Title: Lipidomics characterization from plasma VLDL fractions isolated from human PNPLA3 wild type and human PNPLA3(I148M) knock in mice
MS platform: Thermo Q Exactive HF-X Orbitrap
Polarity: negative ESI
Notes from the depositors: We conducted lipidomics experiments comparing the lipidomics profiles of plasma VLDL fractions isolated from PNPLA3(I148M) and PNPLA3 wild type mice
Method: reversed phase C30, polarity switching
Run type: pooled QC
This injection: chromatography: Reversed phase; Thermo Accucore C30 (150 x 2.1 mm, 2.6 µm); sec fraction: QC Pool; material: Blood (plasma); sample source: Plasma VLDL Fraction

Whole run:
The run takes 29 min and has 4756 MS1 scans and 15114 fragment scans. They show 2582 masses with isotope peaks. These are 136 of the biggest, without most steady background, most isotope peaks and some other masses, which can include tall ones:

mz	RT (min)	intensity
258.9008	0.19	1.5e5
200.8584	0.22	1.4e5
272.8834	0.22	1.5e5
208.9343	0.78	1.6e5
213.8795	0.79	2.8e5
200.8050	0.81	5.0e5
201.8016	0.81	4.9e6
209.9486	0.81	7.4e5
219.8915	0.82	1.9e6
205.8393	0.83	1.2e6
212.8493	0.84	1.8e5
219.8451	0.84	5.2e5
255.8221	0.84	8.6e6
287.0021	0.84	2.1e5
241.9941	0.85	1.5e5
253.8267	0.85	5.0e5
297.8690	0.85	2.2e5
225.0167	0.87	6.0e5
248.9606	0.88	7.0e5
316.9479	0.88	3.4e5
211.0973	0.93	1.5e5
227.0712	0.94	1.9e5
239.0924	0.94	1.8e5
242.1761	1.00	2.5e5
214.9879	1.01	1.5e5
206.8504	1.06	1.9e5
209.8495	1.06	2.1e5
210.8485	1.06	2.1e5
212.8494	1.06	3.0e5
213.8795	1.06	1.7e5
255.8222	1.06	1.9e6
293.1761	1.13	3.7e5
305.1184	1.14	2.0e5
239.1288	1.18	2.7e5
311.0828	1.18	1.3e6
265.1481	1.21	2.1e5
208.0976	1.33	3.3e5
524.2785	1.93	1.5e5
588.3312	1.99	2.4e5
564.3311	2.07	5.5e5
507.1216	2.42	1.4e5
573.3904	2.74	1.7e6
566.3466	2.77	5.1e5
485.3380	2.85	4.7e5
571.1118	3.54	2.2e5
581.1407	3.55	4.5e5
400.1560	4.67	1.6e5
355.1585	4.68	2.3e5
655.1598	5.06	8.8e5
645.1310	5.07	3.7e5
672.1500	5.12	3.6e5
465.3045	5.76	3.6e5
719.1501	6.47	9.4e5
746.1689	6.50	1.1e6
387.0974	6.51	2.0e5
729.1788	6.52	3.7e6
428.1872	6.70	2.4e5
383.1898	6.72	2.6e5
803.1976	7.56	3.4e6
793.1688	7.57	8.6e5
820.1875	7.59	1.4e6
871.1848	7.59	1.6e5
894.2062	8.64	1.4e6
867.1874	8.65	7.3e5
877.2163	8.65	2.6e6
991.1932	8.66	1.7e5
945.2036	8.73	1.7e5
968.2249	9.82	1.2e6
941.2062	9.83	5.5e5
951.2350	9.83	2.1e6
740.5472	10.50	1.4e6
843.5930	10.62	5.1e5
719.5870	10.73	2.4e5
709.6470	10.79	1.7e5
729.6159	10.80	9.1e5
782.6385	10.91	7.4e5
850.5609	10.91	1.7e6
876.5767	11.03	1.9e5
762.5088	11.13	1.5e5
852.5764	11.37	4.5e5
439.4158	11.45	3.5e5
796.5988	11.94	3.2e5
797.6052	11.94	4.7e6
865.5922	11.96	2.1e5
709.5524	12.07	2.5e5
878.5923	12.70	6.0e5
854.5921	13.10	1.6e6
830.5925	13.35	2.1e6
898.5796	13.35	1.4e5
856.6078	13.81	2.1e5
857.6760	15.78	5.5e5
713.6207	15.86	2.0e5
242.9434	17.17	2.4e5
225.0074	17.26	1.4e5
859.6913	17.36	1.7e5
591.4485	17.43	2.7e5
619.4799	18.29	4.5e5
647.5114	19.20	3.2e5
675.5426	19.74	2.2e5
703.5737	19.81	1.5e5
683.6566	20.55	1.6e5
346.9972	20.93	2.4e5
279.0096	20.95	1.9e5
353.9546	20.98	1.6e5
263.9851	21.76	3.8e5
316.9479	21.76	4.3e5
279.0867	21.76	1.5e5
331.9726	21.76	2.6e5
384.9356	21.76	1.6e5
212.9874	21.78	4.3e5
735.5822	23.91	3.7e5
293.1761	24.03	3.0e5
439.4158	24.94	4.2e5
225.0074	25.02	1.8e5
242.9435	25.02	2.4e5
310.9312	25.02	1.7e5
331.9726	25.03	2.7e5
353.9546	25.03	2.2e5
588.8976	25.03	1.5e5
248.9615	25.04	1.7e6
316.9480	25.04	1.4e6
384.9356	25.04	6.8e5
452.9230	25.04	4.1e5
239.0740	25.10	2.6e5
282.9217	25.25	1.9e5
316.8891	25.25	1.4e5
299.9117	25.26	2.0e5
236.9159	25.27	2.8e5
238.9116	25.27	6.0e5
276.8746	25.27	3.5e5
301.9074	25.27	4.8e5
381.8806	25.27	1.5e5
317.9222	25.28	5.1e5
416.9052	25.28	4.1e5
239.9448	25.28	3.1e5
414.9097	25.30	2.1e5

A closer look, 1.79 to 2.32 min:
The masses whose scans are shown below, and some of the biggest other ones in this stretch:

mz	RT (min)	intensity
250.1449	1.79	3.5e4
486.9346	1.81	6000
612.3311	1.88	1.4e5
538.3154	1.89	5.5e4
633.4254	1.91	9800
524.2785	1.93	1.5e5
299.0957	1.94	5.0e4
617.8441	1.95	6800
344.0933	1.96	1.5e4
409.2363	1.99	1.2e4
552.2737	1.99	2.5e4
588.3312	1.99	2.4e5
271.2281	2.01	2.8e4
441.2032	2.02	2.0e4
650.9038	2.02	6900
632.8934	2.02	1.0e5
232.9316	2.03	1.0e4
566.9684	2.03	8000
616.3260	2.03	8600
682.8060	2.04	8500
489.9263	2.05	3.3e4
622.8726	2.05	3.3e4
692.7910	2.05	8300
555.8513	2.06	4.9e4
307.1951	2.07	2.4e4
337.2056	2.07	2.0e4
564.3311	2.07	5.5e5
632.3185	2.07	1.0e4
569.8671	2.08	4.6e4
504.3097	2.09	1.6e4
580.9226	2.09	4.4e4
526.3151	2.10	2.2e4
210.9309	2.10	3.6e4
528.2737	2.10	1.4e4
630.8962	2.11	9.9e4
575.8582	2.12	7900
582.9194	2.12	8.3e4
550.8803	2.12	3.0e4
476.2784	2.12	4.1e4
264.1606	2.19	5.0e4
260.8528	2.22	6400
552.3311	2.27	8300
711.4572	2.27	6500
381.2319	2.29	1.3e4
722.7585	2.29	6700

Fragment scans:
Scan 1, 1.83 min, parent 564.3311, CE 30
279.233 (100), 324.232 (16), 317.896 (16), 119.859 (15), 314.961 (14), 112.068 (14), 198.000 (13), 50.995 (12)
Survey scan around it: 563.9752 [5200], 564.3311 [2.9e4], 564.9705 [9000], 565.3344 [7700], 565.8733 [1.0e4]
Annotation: Probably LPC 18:2, C26H50NO7P, as [M+HCOO]-.

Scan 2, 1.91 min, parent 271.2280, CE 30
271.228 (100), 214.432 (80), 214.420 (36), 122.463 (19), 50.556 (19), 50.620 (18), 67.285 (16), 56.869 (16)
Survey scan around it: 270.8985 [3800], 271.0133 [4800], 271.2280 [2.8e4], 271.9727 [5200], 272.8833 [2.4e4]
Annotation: Tentative composition C16H31O3-. A better scan would help confirm this. Much of the strong signal is not assigned to this ion.

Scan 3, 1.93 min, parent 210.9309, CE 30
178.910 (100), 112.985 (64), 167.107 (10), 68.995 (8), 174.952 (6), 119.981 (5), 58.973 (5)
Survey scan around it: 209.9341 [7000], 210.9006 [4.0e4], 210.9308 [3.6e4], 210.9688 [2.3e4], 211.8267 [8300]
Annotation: Reads as inorganic or metal-containing ion. The spectrum may be mixed.

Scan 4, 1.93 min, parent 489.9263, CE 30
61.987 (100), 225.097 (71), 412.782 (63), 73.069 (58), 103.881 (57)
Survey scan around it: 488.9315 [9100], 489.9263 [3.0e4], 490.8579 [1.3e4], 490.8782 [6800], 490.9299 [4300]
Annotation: Reads as inorganic or metal-containing ion.

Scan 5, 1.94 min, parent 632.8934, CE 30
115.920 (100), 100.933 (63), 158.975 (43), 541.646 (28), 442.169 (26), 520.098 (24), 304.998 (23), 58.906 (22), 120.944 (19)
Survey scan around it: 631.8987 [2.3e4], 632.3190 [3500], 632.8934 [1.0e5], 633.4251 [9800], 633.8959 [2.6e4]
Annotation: Reads as inorganic or metal-containing ion.

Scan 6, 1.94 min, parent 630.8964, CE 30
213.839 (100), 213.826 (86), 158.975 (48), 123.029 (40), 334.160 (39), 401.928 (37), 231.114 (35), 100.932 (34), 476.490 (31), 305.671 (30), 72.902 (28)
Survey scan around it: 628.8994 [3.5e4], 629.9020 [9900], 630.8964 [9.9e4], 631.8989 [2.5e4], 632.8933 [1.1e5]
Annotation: Reads as inorganic or metal-containing ion.

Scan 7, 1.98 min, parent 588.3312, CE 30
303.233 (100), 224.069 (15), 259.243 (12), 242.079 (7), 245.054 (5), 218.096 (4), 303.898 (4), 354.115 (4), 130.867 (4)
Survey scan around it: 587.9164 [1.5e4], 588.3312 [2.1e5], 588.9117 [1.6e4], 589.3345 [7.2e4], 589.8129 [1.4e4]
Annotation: Ion C29H51NO9P-, likely [M+HCOO]- of C28H50NO7P; structure open. Class: Glycerophospholipids.
Peak assignments:
218.096 C9H17NO3P-
224.069 C7H15NO5P-
242.079 C7H17NO6P-
259.243 C19H31-
303.233 C20H31O2-

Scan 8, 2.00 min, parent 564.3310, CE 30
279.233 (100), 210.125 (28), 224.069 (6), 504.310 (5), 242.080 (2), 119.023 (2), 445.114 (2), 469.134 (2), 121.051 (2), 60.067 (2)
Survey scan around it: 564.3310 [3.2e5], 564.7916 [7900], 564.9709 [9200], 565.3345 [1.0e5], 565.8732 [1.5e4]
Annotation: lysophosphatidylcholine; LPC 18:2; C26H50NO7P; [M+HCOO]-.
Peak assignments:
210.125 C8H21NO3P-
224.069 C7H15NO5P-
279.233 C18H31O2-

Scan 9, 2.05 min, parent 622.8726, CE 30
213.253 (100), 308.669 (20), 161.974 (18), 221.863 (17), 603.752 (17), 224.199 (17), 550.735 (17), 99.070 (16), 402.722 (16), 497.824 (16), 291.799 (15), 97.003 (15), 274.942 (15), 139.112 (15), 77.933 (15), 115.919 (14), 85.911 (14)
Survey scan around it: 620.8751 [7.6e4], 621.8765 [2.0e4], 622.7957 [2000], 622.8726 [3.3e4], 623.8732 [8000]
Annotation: Reads as inorganic or metal-containing ion.

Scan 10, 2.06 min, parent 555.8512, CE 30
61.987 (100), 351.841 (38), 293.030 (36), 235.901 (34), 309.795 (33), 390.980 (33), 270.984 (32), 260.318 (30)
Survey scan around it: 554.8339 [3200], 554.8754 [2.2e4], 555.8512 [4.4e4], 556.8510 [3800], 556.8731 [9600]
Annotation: Reads as inorganic or metal-containing ion.

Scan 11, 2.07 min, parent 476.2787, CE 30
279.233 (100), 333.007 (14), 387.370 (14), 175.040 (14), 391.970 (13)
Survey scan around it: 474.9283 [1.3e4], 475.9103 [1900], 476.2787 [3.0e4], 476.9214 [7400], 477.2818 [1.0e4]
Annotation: Probably LPE 18:2, C23H44NO7P, as [M-H]-.
Peak assignments:
175.040 C10H7O3-
279.233 C18H31O2- (loss of C5H12NO5P)

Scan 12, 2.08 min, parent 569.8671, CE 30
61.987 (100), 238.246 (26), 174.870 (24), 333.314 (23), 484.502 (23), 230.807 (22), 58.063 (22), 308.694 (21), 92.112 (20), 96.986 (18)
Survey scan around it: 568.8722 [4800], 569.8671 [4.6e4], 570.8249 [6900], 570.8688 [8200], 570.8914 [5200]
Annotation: Reads as inorganic or metal-containing ion.

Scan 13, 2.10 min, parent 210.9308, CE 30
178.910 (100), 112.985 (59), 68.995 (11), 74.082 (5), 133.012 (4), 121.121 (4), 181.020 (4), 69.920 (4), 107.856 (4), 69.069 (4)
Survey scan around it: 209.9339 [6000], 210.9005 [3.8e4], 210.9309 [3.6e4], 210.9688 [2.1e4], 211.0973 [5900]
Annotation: Reads as inorganic or metal-containing ion. The spectrum may be mixed.

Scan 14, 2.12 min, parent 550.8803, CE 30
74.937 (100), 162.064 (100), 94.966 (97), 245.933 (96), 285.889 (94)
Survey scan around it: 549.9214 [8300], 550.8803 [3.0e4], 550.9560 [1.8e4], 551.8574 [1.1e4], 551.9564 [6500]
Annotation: Reads as inorganic or metal-containing ion.

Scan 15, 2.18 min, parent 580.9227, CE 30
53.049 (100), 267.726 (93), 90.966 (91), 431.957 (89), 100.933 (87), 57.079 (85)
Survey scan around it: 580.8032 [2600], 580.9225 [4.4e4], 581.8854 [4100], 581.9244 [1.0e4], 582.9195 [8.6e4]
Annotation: Reads as inorganic or metal-containing ion.

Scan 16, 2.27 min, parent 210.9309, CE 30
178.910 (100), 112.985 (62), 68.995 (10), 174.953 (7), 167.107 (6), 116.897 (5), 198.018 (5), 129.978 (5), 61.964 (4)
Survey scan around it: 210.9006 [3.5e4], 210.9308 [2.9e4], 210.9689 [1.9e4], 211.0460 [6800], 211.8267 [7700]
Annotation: Reads as inorganic or metal-containing ion. The spectrum may be mixed.

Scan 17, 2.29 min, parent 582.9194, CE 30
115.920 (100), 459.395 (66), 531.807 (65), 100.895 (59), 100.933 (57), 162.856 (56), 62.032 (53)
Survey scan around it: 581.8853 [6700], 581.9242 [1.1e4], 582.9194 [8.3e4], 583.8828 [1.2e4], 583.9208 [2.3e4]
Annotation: Reads as inorganic or metal-containing ion.

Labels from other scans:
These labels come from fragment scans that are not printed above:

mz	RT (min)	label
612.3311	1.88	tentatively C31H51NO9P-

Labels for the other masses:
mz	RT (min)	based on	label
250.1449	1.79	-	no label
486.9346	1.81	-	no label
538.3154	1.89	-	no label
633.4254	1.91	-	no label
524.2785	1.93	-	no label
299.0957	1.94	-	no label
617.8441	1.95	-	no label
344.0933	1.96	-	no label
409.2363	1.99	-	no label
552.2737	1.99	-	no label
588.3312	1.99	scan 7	probably C28H50NO7P [M+HCOO]-
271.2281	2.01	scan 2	tentatively C16H31O3- (the spectrum may be mixed)
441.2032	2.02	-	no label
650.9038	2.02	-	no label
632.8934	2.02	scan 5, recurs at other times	probably an inorganic or metal-containing ion (perhaps background, or a peak's tail)
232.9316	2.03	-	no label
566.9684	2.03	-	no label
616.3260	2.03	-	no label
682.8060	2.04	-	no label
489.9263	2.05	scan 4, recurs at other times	probably an inorganic or metal-containing ion (perhaps background, or a peak's tail)
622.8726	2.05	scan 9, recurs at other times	probably an inorganic or metal-containing ion (perhaps background, or a peak's tail)
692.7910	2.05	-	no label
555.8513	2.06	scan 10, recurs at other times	probably an inorganic or metal-containing ion (perhaps background, or a peak's tail)
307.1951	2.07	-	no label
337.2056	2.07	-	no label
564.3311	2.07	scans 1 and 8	likely LPC 18:2, C26H50NO7P [M+HCOO]-
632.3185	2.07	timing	probably [M+HCOO+HCOONa]- of the molecule that gives 564.3311 (likely LPC 18:2)
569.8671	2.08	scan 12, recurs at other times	probably an inorganic or metal-containing ion (perhaps background, or a peak's tail)
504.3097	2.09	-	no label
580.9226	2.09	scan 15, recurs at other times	probably an inorganic or metal-containing ion (perhaps background, or a peak's tail)
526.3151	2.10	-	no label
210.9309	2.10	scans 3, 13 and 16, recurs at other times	probably an inorganic or metal-containing ion (perhaps background, or a peak's tail)
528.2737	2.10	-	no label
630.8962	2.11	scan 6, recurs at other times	probably an inorganic or metal-containing ion (perhaps background, or a peak's tail)
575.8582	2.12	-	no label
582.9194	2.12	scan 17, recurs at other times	probably an inorganic or metal-containing ion (perhaps background, or a peak's tail)
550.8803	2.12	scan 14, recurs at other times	probably an inorganic or metal-containing ion (perhaps background, or a peak's tail)
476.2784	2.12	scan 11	likely LPE 18:2, C23H44NO7P [M-H]-
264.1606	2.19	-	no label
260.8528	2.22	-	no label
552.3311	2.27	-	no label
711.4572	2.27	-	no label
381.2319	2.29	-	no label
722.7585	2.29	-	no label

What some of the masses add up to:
- At 2.07 min, 2 masses probably come from one molecule, likely LPC 18:2 (C26H50NO7P): 564.3311 [M+HCOO]- and 632.3185 [M+HCOO+HCOONa]-.